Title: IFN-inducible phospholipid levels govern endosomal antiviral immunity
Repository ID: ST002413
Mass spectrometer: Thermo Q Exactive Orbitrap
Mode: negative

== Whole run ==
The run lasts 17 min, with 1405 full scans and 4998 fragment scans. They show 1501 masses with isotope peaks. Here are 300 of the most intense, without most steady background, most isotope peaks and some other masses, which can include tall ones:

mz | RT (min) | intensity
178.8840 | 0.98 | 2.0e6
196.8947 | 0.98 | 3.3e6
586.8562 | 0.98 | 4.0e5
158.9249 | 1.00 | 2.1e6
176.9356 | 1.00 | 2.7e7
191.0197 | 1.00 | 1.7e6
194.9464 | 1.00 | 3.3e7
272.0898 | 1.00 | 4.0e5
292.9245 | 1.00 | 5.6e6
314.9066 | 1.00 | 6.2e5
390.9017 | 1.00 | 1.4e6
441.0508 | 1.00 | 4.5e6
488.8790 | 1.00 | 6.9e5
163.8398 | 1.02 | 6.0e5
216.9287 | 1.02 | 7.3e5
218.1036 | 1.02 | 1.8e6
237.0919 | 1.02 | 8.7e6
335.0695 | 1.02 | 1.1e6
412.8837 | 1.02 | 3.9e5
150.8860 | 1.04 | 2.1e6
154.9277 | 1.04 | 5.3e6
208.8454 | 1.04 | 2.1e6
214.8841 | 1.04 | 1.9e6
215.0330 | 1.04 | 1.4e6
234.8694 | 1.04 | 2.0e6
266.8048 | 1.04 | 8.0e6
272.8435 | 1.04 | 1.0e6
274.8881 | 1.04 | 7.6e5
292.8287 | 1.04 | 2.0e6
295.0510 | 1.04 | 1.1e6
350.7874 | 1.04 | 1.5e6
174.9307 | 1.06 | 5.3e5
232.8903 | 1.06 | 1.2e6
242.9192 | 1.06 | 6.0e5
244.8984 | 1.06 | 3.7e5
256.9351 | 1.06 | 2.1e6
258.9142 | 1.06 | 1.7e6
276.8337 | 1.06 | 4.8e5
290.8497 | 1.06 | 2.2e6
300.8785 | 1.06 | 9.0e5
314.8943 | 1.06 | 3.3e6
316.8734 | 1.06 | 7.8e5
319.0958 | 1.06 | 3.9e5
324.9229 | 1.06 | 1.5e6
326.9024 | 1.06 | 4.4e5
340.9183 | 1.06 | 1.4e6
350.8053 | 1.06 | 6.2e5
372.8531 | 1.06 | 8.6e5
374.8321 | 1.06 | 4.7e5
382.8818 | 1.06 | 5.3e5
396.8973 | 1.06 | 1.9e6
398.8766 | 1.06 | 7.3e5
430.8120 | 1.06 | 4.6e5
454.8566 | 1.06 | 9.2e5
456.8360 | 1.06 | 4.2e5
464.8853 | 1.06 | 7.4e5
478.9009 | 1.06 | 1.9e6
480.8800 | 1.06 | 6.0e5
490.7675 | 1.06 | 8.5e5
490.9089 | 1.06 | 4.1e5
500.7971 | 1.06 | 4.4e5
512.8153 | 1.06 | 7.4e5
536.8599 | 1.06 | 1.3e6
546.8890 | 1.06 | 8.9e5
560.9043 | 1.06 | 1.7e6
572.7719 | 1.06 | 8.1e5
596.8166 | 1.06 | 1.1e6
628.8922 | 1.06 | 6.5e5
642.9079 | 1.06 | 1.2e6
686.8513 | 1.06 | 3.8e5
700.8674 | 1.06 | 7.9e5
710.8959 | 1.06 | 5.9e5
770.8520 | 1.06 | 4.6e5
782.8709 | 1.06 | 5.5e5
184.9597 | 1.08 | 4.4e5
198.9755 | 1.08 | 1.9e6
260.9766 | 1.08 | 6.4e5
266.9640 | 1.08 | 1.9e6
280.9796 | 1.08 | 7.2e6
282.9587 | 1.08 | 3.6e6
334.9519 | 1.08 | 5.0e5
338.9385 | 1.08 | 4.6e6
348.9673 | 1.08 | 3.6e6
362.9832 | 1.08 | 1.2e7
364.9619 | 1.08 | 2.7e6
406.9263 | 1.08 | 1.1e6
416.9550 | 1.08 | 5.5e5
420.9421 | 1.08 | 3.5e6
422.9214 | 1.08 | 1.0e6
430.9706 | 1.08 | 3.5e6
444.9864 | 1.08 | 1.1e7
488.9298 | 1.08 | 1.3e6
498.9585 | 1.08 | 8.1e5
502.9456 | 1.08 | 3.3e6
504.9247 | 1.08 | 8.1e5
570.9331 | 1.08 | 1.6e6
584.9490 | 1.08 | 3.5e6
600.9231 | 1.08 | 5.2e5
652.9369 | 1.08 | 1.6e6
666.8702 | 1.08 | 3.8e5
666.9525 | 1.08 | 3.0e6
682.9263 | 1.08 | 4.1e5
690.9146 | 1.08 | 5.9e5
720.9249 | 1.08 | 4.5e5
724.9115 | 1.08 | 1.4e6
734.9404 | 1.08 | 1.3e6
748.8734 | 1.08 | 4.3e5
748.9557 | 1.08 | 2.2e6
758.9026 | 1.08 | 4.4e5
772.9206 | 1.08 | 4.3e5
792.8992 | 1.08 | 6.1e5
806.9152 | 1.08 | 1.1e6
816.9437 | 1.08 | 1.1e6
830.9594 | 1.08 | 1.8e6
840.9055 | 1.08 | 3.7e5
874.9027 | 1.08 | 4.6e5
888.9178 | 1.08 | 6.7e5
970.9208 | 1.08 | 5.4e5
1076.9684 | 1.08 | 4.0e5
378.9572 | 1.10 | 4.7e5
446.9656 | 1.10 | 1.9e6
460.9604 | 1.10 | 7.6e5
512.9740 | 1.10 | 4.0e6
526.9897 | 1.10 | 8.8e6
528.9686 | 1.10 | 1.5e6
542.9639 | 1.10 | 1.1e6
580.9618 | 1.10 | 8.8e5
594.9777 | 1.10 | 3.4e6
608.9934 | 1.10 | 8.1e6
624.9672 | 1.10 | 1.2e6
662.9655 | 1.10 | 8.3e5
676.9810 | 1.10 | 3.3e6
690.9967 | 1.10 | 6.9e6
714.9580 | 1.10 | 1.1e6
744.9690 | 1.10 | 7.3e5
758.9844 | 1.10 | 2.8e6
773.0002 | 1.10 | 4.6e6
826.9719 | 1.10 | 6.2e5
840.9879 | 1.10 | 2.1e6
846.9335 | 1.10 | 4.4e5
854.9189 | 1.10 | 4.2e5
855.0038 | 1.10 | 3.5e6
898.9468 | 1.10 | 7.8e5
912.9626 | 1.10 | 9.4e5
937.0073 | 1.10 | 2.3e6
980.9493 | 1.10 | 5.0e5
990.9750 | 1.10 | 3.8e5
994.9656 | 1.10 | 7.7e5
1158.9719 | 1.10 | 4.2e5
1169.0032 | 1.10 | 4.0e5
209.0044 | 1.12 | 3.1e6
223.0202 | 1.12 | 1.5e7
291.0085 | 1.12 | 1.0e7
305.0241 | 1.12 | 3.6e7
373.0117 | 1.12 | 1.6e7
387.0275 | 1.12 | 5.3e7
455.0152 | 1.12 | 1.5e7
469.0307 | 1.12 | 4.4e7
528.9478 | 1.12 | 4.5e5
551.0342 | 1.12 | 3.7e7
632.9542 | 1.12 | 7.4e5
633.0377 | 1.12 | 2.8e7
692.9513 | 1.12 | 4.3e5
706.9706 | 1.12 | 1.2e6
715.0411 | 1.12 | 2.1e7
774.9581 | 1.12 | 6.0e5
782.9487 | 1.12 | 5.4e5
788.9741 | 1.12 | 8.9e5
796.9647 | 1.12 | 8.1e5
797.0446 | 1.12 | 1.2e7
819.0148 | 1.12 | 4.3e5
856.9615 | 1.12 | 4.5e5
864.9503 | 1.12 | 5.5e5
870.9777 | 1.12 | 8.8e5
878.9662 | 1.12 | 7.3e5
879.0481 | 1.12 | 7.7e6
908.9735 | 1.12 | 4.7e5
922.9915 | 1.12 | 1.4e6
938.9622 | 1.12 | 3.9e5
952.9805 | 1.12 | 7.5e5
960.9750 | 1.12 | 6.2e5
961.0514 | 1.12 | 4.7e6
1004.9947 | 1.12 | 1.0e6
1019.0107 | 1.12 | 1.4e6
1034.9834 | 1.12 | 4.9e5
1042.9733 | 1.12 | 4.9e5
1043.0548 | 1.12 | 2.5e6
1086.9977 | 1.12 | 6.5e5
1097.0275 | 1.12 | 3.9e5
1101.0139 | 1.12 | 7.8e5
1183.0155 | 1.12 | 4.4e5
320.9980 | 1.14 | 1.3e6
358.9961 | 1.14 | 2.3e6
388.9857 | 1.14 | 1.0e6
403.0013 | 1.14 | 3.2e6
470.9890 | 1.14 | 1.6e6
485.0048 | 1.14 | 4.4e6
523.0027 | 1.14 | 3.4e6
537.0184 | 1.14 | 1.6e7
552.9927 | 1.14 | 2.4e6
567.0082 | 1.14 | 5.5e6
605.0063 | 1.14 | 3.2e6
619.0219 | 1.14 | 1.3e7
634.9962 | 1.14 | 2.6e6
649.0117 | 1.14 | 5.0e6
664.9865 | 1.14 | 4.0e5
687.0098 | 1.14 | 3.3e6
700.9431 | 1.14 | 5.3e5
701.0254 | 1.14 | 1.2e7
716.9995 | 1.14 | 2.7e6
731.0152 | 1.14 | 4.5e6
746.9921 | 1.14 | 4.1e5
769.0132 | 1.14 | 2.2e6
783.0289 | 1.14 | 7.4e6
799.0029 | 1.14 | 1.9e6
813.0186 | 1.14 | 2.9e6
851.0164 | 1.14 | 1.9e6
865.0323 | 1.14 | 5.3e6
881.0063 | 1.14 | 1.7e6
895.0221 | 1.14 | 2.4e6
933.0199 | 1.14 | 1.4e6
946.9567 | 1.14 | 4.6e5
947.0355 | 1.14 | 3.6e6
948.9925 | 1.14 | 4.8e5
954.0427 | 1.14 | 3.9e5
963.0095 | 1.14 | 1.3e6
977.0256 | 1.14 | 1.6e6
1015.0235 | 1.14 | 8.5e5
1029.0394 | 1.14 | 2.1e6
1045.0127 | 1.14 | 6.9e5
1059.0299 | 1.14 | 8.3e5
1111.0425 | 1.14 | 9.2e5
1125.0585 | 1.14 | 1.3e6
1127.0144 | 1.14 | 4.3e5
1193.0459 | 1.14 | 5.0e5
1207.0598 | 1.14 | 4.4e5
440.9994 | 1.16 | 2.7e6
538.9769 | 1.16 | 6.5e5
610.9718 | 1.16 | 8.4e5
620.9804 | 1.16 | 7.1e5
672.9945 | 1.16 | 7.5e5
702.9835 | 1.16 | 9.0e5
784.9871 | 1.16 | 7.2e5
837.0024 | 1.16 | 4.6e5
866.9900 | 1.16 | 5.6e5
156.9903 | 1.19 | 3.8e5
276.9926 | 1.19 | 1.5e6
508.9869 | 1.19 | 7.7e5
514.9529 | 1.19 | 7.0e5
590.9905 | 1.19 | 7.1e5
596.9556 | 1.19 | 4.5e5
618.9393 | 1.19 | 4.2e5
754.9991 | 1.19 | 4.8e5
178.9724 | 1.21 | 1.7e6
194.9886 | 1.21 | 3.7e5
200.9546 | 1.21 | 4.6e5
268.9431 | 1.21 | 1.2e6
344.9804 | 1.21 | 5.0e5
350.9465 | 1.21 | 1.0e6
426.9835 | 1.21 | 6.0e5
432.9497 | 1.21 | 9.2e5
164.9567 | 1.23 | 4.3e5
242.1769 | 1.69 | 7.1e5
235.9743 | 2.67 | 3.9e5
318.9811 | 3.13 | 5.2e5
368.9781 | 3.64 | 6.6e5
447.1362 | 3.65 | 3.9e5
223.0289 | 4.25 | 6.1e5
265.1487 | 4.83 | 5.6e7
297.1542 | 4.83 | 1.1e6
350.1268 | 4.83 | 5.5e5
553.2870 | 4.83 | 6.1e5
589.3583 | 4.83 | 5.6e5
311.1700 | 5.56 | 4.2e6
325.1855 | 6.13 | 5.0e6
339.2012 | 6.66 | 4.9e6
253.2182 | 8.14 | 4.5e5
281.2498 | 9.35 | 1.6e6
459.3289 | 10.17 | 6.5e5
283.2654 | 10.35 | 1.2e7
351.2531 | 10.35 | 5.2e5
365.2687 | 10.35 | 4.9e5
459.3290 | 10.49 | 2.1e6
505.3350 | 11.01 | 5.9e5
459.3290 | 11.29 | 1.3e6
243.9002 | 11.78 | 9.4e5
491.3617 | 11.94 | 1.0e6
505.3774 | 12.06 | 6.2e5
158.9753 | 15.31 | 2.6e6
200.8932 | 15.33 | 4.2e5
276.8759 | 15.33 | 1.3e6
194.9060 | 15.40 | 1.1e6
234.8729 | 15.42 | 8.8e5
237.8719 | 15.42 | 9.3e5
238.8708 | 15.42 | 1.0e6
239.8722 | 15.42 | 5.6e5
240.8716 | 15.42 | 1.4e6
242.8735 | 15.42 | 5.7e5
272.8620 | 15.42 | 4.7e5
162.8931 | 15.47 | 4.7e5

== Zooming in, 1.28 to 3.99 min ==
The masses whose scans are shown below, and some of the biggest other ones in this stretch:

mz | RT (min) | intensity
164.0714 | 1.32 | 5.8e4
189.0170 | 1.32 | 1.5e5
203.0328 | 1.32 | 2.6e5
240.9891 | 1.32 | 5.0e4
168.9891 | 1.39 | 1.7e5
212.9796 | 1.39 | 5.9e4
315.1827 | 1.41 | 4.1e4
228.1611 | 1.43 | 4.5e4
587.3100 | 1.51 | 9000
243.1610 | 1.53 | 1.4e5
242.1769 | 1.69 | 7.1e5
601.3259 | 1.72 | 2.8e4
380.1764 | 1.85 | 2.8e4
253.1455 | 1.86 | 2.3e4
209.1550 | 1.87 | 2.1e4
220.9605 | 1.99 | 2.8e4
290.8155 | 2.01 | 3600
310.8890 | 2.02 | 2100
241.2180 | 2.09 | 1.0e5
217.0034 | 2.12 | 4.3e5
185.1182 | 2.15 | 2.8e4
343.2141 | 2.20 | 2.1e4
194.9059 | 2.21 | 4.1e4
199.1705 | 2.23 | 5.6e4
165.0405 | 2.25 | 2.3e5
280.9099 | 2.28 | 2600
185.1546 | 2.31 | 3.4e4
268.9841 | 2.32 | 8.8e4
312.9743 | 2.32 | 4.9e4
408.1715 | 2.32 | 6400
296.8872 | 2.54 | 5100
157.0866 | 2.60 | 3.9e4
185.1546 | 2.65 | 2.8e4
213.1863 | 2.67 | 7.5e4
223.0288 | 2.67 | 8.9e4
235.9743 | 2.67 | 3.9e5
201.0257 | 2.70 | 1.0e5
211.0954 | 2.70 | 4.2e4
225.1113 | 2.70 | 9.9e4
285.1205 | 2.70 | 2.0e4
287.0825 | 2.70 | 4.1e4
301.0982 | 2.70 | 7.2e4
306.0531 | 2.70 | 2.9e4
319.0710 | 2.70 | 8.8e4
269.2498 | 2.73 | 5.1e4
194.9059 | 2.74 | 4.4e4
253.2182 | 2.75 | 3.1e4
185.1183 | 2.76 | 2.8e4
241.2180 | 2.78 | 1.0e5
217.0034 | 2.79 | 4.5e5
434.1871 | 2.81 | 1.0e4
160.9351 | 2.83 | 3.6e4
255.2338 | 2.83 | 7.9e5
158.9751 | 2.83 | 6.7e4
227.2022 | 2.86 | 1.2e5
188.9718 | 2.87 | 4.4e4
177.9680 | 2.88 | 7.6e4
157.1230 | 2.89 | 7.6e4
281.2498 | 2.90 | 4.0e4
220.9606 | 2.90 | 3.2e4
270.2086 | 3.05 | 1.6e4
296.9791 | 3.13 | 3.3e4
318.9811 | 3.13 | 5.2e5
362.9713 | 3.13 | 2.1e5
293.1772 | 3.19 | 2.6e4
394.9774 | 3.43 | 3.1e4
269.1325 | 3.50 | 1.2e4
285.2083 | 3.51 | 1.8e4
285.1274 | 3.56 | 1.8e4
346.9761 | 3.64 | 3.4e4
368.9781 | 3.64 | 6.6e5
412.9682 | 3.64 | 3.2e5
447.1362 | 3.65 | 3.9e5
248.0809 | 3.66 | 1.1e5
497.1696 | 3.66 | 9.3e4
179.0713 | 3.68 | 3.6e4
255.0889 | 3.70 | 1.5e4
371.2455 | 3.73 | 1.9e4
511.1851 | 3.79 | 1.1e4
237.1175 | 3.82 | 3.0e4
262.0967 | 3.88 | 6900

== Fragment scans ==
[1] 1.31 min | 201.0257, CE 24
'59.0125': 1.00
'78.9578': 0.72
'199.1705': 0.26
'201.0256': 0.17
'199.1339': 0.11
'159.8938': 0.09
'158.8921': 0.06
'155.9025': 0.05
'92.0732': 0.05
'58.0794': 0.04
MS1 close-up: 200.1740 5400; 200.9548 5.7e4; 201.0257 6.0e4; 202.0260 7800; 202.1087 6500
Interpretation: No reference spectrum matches. No confident formula. The spectrum may be mixed.

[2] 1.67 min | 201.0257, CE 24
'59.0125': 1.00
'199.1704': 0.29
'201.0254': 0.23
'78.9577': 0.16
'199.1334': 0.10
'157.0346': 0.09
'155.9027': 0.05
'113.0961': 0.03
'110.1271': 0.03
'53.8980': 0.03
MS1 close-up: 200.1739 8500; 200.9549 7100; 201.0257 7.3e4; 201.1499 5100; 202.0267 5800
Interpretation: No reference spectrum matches. Ranked ion formulas (unconfirmed): C5H5N4O5-, score 0.12.

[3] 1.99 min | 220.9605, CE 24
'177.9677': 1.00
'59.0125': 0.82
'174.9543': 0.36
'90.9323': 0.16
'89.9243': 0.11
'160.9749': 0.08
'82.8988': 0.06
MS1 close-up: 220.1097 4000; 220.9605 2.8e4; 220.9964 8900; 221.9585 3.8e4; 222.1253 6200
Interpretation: Likely inorganic or metal-containing ion.

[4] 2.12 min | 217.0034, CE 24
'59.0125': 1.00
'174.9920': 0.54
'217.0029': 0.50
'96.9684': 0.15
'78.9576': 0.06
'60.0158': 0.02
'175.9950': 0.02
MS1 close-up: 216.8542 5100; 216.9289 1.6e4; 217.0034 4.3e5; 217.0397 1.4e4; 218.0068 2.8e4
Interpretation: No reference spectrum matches. Ranked ion formulas (unconfirmed): C4H11O6P2-, score 0.81. Top candidate: [M-H]- of C4H12O6P2. Assuming C4H11O6P2-: fragments: 174.9920 C2H9O5P2-, 59.0125 C2H3O2-. Neutral losses: C2H2O to 174.9920.

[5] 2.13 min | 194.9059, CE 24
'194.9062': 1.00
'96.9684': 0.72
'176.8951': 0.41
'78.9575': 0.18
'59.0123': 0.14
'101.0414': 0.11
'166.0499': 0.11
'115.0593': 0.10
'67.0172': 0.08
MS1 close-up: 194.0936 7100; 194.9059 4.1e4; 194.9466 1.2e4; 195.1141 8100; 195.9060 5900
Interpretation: Likely inorganic or metal-containing ion.

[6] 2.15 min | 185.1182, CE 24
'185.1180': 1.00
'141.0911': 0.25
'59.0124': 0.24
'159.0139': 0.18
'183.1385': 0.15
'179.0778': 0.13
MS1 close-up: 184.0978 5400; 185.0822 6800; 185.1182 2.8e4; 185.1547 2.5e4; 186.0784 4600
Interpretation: Best ion formula, uncertain: C10H17O3-. The spectrum may be mixed.
Assigned peaks: 59.0124 C2H3O2- | 141.0911 C8H13O2- loss of C2H4O | 185.1180 C10H17O3- precursor

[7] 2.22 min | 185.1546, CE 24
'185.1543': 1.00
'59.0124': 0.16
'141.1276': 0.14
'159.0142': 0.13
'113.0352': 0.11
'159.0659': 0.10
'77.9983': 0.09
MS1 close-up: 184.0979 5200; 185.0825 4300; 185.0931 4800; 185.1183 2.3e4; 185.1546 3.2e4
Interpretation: Composition C11H21O2-; not identified further. A better scan would help confirm this. The spectrum may be mixed.

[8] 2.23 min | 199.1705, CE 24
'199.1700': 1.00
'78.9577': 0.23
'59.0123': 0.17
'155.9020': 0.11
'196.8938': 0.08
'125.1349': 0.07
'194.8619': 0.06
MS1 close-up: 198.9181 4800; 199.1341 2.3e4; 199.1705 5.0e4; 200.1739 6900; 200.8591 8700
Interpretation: Best ion formula, uncertain: C12H23O2-. A better scan would help confirm this.

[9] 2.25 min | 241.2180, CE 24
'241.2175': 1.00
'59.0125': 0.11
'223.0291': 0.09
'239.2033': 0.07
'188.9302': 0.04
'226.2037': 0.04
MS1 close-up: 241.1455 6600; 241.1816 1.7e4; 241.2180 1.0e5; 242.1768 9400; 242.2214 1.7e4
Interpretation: Best ion formula, uncertain: C15H29O2-.

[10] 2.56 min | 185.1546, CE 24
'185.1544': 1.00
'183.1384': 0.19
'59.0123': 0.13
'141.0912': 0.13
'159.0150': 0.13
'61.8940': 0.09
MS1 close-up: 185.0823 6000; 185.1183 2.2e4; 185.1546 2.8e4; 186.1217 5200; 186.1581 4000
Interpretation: Best ion formula, uncertain: C11H21O2-. The spectrum may be mixed.

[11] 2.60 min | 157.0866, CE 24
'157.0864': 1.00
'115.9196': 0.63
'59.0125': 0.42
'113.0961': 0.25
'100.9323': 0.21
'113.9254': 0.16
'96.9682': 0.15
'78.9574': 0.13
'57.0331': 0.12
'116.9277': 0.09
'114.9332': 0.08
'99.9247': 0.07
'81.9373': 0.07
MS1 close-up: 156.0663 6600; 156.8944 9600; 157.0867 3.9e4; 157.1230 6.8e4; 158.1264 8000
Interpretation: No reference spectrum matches. No confident formula. Neutral losses: CO2 to 113.0961. The spectrum may be mixed.

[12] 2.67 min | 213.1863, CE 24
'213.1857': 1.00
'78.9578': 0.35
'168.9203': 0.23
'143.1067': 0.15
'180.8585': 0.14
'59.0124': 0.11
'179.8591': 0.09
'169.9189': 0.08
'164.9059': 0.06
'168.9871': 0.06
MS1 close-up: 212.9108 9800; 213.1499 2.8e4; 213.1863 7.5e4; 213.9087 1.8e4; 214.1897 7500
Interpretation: Best ion formula, uncertain: C13H25O2-. A better scan would help confirm this. The spectrum may be mixed.

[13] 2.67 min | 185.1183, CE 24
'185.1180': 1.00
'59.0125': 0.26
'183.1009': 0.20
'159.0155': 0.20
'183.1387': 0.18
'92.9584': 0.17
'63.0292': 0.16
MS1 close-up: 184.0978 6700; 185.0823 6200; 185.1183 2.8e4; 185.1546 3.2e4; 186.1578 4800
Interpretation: Best ion formula, uncertain: C10H17O3-. A better scan would help confirm this. The spectrum may be mixed.

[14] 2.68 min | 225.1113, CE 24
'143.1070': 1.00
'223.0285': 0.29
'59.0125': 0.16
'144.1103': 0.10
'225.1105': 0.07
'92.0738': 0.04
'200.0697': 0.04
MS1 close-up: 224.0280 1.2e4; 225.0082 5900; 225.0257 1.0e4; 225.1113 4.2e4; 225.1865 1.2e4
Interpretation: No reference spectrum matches. Ranked ion formulas (unconfirmed): C12H17O4-, score 0.44. The spectrum may be mixed.

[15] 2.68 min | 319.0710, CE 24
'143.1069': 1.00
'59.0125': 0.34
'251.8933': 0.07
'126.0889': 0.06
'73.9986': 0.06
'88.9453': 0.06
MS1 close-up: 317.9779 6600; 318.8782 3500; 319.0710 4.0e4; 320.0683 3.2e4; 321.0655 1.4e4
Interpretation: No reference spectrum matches. No confident formula.

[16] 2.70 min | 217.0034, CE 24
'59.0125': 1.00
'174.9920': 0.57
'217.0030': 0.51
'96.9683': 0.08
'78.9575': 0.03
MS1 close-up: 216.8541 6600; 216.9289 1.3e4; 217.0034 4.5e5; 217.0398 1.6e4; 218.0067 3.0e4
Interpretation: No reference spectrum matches. Ranked ion formulas (unconfirmed): C5H5N4O4S-, score 0.50; C4H11O6P2-, score 0.45. Top candidate: [M-H]- of C5H6N4O4S. Neutral losses: C2H2O to 174.9920.

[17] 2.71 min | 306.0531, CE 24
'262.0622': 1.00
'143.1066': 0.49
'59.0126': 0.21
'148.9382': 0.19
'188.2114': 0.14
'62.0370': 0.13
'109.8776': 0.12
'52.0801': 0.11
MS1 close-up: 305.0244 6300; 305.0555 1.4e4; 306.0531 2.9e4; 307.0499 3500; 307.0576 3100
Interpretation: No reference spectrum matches. No confident formula. Neutral losses: CO2 to 262.0622.

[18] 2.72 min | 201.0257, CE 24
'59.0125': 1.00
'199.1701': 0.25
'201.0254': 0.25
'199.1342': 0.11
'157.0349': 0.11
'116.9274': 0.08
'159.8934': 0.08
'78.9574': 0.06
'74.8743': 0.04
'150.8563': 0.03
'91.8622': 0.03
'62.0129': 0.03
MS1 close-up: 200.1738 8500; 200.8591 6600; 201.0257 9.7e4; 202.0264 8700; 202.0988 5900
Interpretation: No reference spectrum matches. Ranked ion formulas (unconfirmed): C5H5N4O5-, score 0.11. Neutral losses: CO2 to 157.0349.

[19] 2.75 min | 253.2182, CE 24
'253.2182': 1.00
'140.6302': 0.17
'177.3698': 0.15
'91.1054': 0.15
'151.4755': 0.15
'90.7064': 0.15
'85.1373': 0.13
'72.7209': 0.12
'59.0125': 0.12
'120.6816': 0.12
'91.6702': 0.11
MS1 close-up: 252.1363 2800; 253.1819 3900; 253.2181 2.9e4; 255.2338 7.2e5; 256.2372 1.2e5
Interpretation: Best ion formula, uncertain: C16H29O2-. A better scan would help confirm this. Much of the strong signal is not assigned to this ion.

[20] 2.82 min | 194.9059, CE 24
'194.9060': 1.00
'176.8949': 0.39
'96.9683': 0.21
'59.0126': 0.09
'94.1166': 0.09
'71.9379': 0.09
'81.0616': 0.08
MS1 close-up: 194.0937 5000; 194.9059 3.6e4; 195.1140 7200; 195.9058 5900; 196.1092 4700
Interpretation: Likely inorganic or metal-containing ion.

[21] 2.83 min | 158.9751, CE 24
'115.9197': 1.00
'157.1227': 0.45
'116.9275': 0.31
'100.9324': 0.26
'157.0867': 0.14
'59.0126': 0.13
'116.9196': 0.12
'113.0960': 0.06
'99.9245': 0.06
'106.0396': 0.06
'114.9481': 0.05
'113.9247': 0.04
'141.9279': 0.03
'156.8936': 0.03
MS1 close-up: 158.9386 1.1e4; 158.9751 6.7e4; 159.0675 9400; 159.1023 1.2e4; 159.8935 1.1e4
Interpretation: Likely inorganic or metal-containing ion.

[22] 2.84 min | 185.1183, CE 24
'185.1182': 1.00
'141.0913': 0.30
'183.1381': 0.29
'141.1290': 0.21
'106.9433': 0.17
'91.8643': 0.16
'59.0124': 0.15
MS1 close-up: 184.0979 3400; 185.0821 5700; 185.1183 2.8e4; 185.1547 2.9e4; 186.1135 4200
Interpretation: Best ion formula, uncertain: C10H17O3-. A better scan would help confirm this. The spectrum may be mixed.
Candidates for C10H18O3 [M-H]-, with the chance of each: 7% Acetyl Octanoate, CCCCCCCC(=O)OC(C)=O | 6% acetyl 2-ethylhexanoate, CCCCC(CC)C(=O)OC(C)=O | 87% other
Assigned peaks: 59.0124 C2H3O2- | 141.0913 C8H13O2- loss of C2H4O | 141.1290 C9H17O- loss of CO2 | 185.1182 C10H17O3- precursor

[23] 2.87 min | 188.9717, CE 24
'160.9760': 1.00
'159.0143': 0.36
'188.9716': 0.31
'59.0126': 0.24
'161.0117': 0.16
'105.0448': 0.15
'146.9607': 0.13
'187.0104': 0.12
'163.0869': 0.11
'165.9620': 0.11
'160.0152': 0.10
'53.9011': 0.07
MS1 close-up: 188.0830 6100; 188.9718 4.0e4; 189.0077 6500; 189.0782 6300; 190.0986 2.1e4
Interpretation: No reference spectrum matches. No confident formula. Neutral losses: CO to 160.9760, C2H2O to 146.9607.

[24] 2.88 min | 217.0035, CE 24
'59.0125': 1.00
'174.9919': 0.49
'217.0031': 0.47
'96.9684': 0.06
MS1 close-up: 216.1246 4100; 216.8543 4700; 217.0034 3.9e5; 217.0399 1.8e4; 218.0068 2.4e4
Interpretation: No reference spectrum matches. Ranked ion formulas (unconfirmed): C4H11O6P2-, score 0.51; C5H5N4O4S-, score 0.43. Top candidate: [M-H]- of C4H12O6P2. Assuming C4H11O6P2-: peaks explained: 174.9919 C2H9O5P2-, 59.0125 C2H3O2-. Neutral losses: C2H2O to 174.9919.

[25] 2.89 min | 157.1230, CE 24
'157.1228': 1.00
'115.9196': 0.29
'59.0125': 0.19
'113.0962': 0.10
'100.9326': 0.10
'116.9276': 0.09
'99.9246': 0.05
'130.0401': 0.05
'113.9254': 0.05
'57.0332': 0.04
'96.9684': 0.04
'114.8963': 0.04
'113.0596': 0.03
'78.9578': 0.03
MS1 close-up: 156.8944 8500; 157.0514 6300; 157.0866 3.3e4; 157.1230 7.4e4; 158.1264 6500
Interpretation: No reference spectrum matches. No confident formula.

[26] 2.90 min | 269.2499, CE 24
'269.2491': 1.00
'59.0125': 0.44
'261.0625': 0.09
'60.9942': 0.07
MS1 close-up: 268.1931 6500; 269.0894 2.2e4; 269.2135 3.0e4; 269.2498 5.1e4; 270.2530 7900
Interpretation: Ion C17H33O2-, likely [M-H]- of C17H34O2; structure open. A better scan would help confirm this. The spectrum may be mixed.
Candidates for C17H34O2 [M-H]-, with the chance of each: 10% 17-hydroxyheptadecanal, O=CCCCCCCCCCCCCCCCCO | 6% heptadec-4-ene-1,2-diol, CCCCCCCCCCCCC=CCC(O)CO | 84% other
Assigned peaks: 59.0125 C2H3O2- | 269.2491 C17H33O2- precursor

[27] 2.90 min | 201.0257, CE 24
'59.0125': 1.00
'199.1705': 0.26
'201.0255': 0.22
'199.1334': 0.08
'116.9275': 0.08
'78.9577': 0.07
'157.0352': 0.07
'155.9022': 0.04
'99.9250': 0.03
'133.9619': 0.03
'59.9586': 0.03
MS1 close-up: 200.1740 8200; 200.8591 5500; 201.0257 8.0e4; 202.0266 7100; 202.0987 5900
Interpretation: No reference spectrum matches. Ranked ion formulas (unconfirmed): C5H5N4O5-, score 0.11.

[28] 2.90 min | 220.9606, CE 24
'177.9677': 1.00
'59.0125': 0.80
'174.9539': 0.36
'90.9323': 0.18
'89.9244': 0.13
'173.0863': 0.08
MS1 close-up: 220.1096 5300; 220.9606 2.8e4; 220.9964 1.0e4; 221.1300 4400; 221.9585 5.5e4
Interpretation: Likely inorganic or metal-containing ion.

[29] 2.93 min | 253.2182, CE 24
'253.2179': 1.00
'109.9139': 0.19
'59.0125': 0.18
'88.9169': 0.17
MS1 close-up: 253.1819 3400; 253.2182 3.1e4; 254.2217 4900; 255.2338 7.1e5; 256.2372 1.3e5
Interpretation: Best ion formula, uncertain: C16H29O2-. A better scan would help confirm this.

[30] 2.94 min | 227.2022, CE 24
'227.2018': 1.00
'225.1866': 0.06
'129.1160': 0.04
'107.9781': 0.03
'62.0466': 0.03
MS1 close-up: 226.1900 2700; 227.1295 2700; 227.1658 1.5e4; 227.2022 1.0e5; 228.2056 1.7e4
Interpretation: Best ion formula, uncertain: C14H27O2-.

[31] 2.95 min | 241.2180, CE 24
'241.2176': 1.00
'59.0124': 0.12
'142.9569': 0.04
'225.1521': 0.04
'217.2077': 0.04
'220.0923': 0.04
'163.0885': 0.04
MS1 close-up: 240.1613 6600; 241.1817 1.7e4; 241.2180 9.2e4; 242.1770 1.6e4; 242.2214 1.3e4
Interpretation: Best ion formula, uncertain: C15H29O2-. A better scan would help confirm this.

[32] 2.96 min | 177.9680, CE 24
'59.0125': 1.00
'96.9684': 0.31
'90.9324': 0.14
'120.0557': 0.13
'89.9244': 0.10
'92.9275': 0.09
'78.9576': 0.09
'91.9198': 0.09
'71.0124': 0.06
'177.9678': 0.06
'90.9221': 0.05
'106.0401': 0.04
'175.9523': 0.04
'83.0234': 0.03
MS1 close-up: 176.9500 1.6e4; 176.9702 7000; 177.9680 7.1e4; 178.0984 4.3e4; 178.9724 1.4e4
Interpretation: Likely inorganic or metal-containing ion.

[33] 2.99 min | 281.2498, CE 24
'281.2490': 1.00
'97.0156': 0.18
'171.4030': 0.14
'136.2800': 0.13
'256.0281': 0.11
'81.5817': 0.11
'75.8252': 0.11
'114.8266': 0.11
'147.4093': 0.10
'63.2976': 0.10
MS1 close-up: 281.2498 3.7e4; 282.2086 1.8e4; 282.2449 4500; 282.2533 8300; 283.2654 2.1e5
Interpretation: Best ion formula, uncertain: C18H33O2-. A better scan would help confirm this.

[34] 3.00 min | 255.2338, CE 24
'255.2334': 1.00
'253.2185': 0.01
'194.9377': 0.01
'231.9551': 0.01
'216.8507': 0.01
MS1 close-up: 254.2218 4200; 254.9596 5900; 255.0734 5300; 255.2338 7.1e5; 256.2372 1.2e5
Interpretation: Best ion formula, uncertain: C16H31O2-.

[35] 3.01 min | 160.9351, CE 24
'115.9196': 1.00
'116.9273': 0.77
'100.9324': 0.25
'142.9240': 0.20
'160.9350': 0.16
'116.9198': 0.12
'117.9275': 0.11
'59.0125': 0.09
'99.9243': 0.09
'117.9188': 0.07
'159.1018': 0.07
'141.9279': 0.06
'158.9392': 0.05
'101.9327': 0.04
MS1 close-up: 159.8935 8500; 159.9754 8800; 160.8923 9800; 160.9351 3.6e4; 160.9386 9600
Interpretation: Likely inorganic or metal-containing ion.

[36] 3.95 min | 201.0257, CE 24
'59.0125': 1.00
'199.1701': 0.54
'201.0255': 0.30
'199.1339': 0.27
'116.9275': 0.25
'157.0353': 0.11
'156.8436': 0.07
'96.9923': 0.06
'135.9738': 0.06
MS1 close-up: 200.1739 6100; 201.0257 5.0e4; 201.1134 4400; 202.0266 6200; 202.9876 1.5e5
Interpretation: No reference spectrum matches. No confident formula. Neutral losses: CO2 to 157.0353.

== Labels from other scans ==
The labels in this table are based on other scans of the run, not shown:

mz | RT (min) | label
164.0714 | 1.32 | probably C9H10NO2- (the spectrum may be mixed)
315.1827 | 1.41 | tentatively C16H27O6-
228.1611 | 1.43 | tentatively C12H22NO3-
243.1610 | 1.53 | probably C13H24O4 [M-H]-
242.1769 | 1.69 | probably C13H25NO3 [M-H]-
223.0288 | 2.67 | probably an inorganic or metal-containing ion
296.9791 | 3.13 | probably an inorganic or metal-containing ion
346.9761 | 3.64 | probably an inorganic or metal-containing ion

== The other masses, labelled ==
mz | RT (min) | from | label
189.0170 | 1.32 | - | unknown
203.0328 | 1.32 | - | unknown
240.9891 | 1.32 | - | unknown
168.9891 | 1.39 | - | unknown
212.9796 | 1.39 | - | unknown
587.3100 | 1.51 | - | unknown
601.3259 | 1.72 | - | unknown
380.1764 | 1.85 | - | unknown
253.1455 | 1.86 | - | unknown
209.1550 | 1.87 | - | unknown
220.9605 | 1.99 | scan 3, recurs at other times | probably an inorganic or metal-containing ion (perhaps background, or a peak's tail)
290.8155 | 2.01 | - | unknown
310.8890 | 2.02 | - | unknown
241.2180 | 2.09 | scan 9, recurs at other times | tentatively C15H29O2- (perhaps background, or a peak's tail)
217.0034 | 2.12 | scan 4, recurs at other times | unknown (perhaps background, or a peak's tail)
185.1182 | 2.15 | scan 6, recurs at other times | tentatively C10H17O3- (the spectrum may be mixed) (perhaps background, or a peak's tail)
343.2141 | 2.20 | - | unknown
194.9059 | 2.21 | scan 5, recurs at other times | probably an inorganic or metal-containing ion (perhaps background, or a peak's tail)
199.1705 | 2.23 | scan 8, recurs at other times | tentatively C12H23O2- (perhaps background, or a peak's tail)
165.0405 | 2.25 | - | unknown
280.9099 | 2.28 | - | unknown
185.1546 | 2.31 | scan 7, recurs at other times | probably C11H21O2- (the spectrum may be mixed) (perhaps background, or a peak's tail)
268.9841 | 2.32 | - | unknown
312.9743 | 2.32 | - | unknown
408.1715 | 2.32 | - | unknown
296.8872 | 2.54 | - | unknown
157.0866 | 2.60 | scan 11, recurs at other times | unknown (perhaps background, or a peak's tail)
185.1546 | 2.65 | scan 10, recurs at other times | tentatively C11H21O2- (the spectrum may be mixed) (perhaps background, or a peak's tail)
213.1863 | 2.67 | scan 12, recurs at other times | tentatively C13H25O2- (the spectrum may be mixed) (perhaps background, or a peak's tail)
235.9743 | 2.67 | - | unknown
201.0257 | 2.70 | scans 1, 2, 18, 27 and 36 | unknown
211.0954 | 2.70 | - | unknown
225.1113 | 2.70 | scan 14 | unknown
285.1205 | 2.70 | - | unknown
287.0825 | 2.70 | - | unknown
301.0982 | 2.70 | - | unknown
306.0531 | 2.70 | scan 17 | unknown
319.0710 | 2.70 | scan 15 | unknown
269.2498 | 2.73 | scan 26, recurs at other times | probably C17H34O2 [M-H]- (the spectrum may be mixed) (perhaps background, or a peak's tail)
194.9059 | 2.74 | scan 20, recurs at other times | probably an inorganic or metal-containing ion (perhaps background, or a peak's tail)
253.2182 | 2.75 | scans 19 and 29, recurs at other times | tentatively C16H29O2- (the spectrum may be mixed) (perhaps background, or a peak's tail)
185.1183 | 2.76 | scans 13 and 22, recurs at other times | tentatively C10H17O3- (the spectrum may be mixed) (perhaps background, or a peak's tail)
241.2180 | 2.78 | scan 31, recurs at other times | tentatively C15H29O2- (perhaps background, or a peak's tail)
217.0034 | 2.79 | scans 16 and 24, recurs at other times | unknown (perhaps background, or a peak's tail)
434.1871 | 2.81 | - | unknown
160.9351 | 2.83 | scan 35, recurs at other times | probably an inorganic or metal-containing ion (perhaps background, or a peak's tail)
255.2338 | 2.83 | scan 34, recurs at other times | tentatively C16H31O2- (perhaps background, or a peak's tail)
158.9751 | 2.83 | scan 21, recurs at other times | probably an inorganic or metal-containing ion (perhaps background, or a peak's tail)
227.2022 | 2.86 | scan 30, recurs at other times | tentatively C14H27O2- (perhaps background, or a peak's tail)
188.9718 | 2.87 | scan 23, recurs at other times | unknown (perhaps background, or a peak's tail)
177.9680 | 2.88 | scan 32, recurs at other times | probably an inorganic or metal-containing ion (perhaps background, or a peak's tail)
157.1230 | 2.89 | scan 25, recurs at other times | unknown (perhaps background, or a peak's tail)
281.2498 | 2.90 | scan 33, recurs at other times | tentatively C18H33O2- (perhaps background, or a peak's tail)
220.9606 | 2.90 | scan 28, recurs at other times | probably an inorganic or metal-containing ion (perhaps background, or a peak's tail)
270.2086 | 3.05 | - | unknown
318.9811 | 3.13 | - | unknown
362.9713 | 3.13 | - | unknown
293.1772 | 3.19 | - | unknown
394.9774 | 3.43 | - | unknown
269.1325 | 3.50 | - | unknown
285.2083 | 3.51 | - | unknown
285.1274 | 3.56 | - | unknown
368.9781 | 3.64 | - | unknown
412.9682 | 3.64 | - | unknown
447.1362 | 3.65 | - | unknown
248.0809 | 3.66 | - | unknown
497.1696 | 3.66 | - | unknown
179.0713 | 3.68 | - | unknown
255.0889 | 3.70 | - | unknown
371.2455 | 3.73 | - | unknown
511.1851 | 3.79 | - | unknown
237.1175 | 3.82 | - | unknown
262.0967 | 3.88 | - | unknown